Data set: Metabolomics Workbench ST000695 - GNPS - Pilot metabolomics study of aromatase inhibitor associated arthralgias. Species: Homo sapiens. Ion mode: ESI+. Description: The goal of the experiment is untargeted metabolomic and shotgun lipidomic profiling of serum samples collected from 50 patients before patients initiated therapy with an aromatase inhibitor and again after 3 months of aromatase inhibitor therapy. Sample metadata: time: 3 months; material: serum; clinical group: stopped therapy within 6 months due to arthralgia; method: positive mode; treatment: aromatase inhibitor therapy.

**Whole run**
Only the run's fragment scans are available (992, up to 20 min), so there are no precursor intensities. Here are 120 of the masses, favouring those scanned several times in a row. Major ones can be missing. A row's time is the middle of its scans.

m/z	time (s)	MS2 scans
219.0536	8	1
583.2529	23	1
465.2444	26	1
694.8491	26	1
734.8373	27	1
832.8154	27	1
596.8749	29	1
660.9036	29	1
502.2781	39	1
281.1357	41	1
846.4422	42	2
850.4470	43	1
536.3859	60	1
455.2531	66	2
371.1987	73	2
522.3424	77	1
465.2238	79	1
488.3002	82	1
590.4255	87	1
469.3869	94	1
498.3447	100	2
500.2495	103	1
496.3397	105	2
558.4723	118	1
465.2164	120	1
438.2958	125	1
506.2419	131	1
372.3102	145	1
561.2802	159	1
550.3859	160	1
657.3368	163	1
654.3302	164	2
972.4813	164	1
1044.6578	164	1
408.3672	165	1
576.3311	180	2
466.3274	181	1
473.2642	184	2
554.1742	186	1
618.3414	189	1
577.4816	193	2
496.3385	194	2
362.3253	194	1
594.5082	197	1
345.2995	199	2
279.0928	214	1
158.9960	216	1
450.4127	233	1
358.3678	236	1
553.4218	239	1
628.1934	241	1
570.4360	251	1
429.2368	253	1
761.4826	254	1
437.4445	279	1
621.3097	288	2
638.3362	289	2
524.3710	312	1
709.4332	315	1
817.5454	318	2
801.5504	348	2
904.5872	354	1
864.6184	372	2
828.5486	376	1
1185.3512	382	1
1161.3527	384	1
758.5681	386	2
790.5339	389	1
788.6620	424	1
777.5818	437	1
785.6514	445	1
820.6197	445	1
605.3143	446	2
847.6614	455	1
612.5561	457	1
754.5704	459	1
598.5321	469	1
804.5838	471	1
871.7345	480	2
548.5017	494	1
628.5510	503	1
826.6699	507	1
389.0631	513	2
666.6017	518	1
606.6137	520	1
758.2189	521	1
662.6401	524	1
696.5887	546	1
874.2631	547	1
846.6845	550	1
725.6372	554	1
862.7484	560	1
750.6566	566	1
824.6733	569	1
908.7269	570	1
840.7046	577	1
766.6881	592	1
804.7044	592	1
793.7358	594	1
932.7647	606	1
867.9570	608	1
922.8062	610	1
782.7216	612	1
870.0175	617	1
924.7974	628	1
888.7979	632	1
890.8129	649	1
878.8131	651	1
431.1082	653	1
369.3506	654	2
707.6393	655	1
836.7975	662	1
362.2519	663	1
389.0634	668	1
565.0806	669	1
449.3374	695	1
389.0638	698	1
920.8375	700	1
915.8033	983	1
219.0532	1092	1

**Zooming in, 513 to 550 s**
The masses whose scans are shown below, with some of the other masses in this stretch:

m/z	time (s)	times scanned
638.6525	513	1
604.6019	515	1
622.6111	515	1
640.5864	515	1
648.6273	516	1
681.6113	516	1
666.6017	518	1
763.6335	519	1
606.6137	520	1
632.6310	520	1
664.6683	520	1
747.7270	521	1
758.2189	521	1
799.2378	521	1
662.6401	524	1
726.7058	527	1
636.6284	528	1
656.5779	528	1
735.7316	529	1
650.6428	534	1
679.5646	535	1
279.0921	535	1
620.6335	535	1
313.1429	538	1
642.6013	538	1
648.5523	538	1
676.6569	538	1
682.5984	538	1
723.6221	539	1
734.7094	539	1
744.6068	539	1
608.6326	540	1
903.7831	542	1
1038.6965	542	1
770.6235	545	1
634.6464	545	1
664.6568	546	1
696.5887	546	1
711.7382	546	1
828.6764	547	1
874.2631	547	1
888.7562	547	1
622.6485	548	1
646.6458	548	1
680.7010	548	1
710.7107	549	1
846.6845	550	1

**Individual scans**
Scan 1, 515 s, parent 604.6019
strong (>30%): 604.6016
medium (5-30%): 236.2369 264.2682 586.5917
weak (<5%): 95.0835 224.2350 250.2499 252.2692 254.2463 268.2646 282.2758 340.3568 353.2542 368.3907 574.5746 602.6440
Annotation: The ion is C40H78NO2+. Estimated probability 0.99. Class: Sphingolipids.
Peak assignments:
- 236.2369 C16H30N+
- 252.2692 C17H34N+
- 254.2463 C16H32NO+
- 264.2682 C18H34N+
- 340.3568 C22H46NO+
- 368.3907 C24H50NO+
- 586.5917 C40H76NO+ loss of H2O
- 604.6016 precursor

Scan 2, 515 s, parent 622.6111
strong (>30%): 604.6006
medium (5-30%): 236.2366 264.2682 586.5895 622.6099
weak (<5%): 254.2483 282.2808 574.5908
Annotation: Likely formula C40H79NO3 ([M+H]+, ion C40H80NO3+). Estimated probability 0.98. Class: Sphingolipids.
Peak assignments:
- 236.2366 C16H30N+
- 264.2682 C18H34N+
- 586.5895 C40H76NO+ loss of 2 H2O
- 604.6006 C40H78NO2+ loss of H2O
- 622.6099 precursor

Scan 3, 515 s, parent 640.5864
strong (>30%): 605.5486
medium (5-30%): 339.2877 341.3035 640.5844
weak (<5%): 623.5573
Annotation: Likely formula C39H74O5 ([M+NH4]+, ion C39H78NO5+). Estimated probability 1.00. Class: Glycerolipids.
Peak assignments:
- 339.2877 C21H39O3+
- 341.3035 C21H41O3+
- 605.5486 C39H73O4+ loss of H2O + NH3
- 640.5844 precursor

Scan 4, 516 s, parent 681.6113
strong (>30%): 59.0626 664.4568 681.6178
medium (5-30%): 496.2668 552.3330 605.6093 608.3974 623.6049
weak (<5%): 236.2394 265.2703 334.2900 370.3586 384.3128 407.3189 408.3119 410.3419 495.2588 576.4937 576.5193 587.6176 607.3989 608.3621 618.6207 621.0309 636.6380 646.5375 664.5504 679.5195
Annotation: The ion is C41H81N2O5+. This ion alone may not settle the call.

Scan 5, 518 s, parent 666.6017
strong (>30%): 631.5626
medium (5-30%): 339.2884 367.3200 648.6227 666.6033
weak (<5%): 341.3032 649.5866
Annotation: Likely formula C41H76O5 ([M+NH4]+, ion C41H80NO5+). Estimated probability 0.98.
Peak assignments:
- 339.2884 C21H39O3+
- 367.3200 C23H43O3+
- 631.5626 C41H75O4+ loss of H2O + NH3
- 666.6033 precursor

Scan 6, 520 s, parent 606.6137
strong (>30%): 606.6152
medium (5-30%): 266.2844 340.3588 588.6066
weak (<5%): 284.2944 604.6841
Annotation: The ion is C40H80NO2+. Estimated probability 1.00. Class: Sphingolipids.
Peak assignments:
- 266.2844 C18H36N+
- 284.2944 C18H38NO+
- 340.3588 C22H46NO+
- 588.6066 C40H78NO+ loss of H2O
- 606.6152 precursor

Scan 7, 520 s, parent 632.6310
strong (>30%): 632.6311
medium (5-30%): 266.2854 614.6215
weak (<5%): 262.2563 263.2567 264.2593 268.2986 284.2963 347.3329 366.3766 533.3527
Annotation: The ion is C42H82NO2+. Estimated probability 1.00.
Peak assignments:
- 266.2854 C18H36N+
- 268.2986 C18H38N+
- 284.2963 C18H38NO+
- 614.6215 C42H80NO+ loss of H2O
- 632.6311 precursor

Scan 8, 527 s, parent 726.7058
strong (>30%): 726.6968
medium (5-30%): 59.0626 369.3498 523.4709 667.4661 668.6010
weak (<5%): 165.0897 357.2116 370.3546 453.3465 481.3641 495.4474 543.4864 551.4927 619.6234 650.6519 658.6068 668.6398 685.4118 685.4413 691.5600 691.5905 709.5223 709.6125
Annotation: Formula only (level 4): ion C49H92NO2+; adduct uncertain.
Peak assignments:
- 165.0897 C10H13O2+
- 369.3498 C27H45+

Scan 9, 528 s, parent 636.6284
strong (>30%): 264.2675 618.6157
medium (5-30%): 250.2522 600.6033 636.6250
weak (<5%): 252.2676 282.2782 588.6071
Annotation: ceramide; Cer 18:1;O2/23:0; C41H81NO3; [M+H]+.
Peak assignments:
- 250.2522 C17H32N+
- 264.2675 C18H34N+
- 282.2782 C18H36NO+
- 600.6033 C41H78NO+ loss of 2 H2O
- 618.6157 C41H80NO2+ loss of H2O
- 636.6250 precursor

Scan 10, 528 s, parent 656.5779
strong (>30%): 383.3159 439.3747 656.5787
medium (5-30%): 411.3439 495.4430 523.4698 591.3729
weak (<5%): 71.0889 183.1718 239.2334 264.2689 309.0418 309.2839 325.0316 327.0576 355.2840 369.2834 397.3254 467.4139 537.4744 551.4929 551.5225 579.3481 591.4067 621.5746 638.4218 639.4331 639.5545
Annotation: Lipid: TG 36:0 (C39H74O6, [M+NH4]+).
Peak assignments:
- 264.2689 C18H34N+
- 355.2840 C21H39O4+
- 383.3159 C23H43O4+
- 411.3439 C25H47O4+
- 439.3747 C27H51O4+
- 495.4430 C31H59O4+ loss of C8H19NO2
- 523.4698 C33H63O4+ loss of C6H15NO2
- 656.5787 precursor

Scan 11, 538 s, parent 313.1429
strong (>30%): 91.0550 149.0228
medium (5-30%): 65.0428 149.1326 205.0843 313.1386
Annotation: Likely Benzyl butyl phthalate, CCCCOC(=O)c1ccccc1C(=O)OCc1ccccc1 or a close isomer (C19H20O4, [M+H]+). Estimated probability 0.81. Class: Benzene and substituted derivatives.
Peak assignments:
- 91.0550 C7H7+
- 149.0228 C8H5O3+ loss of C11H16O
- 149.1326 C11H17+ loss of C8H4O4
- 205.0843 C12H13O3+ loss of C7H8O
Candidates for C19H20O4 [M+H]+, with the chance of each:
- 45% Benzyl butyl phthalate, CCCCOC(=O)c1ccccc1C(=O)OCc1ccccc1
- 55% not listed

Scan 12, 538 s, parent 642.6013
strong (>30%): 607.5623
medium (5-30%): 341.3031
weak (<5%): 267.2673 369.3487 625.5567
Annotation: diacylglycerol; DG 18:0_18:0; C39H76O5; [M+NH4]+.
Peak assignments:
- 341.3031 C21H41O3+
- 607.5623 C39H75O4+ loss of H2O + NH3

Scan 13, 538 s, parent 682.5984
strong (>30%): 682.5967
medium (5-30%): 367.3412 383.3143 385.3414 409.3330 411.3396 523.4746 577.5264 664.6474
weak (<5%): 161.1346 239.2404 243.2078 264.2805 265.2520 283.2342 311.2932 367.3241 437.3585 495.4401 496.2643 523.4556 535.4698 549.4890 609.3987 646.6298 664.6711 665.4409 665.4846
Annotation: The ion is C41H80NO6+. This scan alone may not settle the call.

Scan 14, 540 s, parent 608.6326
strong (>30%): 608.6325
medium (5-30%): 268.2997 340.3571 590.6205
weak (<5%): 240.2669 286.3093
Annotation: Likely formula C40H81NO2 ([M+H]+, ion C40H82NO2+). Estimated probability 1.00. Class: Fatty Acyls.
Peak assignments:
- 268.2997 C18H38N+
- 286.3093 C18H40NO+
- 340.3571 C22H46NO+
- 590.6205 C40H80NO+ loss of H2O
- 608.6325 precursor

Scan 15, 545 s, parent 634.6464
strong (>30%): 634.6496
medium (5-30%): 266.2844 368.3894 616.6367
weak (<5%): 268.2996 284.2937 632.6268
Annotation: The ion is C42H84NO2+. Estimated probability 1.00.
Peak assignments:
- 266.2844 C18H36N+
- 268.2996 C18H38N+
- 284.2937 C18H38NO+
- 368.3894 C24H50NO+
- 616.6367 C42H82NO+ loss of H2O
- 634.6496 precursor

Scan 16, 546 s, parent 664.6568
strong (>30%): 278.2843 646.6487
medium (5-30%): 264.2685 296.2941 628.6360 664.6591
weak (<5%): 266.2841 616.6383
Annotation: Likely formula C43H85NO3 ([M+H]+, ion C43H86NO3+). Estimated probability 0.99. Class: Sphingolipids.
Peak assignments:
- 264.2685 C18H34N+
- 278.2843 C19H36N+
- 296.2941 C19H38NO+
- 628.6360 C43H82NO+ loss of 2 H2O
- 646.6487 C43H84NO2+ loss of H2O
- 664.6591 precursor

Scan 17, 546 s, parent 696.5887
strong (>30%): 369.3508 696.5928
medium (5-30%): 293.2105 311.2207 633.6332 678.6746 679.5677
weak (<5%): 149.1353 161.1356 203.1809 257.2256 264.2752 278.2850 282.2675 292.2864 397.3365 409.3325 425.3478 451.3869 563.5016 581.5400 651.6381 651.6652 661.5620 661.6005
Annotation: Likely formula C45H74O4 ([M+NH4]+, ion C45H78NO4+). Estimated probability 0.94. Class: Steroids and steroid derivatives.
Peak assignments:
- 278.2850 C19H36N+
- 293.2105 C18H29O3+
- 311.2207 C18H31O4+
- 369.3508 C27H45+
- 679.5677 C45H75O4+ loss of NH3
- 696.5928 precursor

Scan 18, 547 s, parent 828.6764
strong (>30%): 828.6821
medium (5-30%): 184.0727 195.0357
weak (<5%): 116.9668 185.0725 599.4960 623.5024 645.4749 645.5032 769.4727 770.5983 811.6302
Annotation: Level 3: PC O-40:2 | C48H94NO7P | [M+H]+.
Peak assignments:
- 184.0727 C5H15NO4P+
- 828.6821 precursor

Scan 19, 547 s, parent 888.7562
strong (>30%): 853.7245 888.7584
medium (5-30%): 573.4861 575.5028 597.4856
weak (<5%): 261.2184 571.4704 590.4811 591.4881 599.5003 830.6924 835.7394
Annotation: Likely formula C55H98O7 ([M+NH4]+, ion C55H102NO7+). Estimated probability 0.98.
Peak assignments:
- 573.4861 C37H65O4+
- 575.5028 C37H67O4+
- 599.5003 C39H67O4+
- 830.6924 C51H92NO7+ loss of C4H10
- 853.7245 C55H97O6+ loss of H2O + NH3
- 888.7584 precursor

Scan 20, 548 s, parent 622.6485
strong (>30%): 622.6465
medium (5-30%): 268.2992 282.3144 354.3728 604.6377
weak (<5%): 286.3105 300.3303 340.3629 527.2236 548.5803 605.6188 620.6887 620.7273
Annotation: Likely formula C41H83NO2 ([M+H]+, ion C41H84NO2+). Estimated probability 0.98.
Peak assignments:
- 268.2992 C18H38N+
- 282.3144 C19H40N+
- 286.3105 C18H40NO+
- 354.3728 C23H48NO+
- 604.6377 C41H82NO+ loss of H2O
- 605.6188 C41H81O2+ loss of NH3
- 622.6465 precursor
Candidates for C41H83NO2 [M+H]+, with the chance of each:
- 11% CCCCCCCCCCCCCCCCCCCCCCC(=O)NC(C)C(O)CCCCCCCCCCCCCCC (in silico)
- 89% not listed

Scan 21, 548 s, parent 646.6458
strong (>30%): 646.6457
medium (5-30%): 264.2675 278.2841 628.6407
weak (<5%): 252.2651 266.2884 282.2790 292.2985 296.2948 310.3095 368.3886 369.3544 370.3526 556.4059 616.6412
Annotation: Appears at about the same time as scan 16, and the two masses fit one molecule, C43H85NO3, as [M+H]+ there and [M+H-H2O]+ here. That would make the ion C43H84NO2+.
Peak assignments:
- 264.2675 C18H34N+
- 278.2841 C19H36N+
- 282.2790 C18H36NO+
- 292.2985 C20H38N+
- 296.2948 C19H38NO+
- 310.3095 C20H40NO+
- 368.3886 C24H50NO+
- 616.6412 C42H82NO+ loss of CH2O
- 628.6407 C43H82NO+ loss of H2O
- 646.6457 precursor

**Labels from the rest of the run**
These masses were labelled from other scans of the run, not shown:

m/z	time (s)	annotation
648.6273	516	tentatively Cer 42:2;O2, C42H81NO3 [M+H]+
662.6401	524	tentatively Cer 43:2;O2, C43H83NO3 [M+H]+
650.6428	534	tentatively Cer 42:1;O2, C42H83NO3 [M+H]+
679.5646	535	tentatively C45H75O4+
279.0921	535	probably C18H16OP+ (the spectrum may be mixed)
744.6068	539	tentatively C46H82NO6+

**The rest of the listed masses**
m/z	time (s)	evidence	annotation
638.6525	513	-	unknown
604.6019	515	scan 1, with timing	probably [M+H-H2O]+ of the molecule that gives 622.6111 (C40H79NO3)
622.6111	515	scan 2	probably C40H79NO3 [M+H]+
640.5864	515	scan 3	probably C39H74O5 [M+NH4]+
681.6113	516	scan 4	probably C41H81N2O5+
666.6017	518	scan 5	probably C41H76O5 [M+NH4]+
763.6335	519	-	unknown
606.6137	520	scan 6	C40H80NO2+
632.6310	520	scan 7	C42H82NO2+
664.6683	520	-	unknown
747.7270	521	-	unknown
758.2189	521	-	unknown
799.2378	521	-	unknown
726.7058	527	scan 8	C49H92NO2+
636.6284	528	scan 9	Cer 18:1;O2/23:0, C41H81NO3 [M+H]+
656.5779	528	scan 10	TG 36:0, C39H74O6 [M+NH4]+
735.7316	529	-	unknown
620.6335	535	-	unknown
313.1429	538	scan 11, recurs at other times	likely Benzyl butyl phthalate or an isomer, C19H20O4 [M+H]+, usually a lab contaminant (perhaps background, or a peak's tail)
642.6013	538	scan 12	DG 18:0_18:0, C39H76O5 [M+NH4]+
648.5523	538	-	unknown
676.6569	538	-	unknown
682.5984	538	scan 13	probably C41H80NO6+
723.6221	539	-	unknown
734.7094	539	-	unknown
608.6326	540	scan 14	probably C40H81NO2 [M+H]+
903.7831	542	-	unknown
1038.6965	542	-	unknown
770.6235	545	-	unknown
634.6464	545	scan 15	C42H84NO2+
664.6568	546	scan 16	probably C43H85NO3 [M+H]+
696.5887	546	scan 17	probably C45H74O4 [M+NH4]+
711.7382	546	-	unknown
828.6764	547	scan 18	PC O-40:2, C48H94NO7P [M+H]+
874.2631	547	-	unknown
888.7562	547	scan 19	probably C55H98O7 [M+NH4]+
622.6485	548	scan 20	probably C41H83NO2 [M+H]+
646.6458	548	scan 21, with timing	probably [M+H-H2O]+ of the molecule that gives 664.6568 (C43H85NO3)
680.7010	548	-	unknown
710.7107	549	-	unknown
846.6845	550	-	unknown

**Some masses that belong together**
- At 515 s, 2 masses probably come from one molecule, C40H79NO3: 622.6111 [M+H]+ and 604.6019 [M+H-H2O]+.
- At 546 s, 2 masses probably come from one molecule, C43H85NO3: 664.6568 [M+H]+ and 646.6458 [M+H-H2O]+.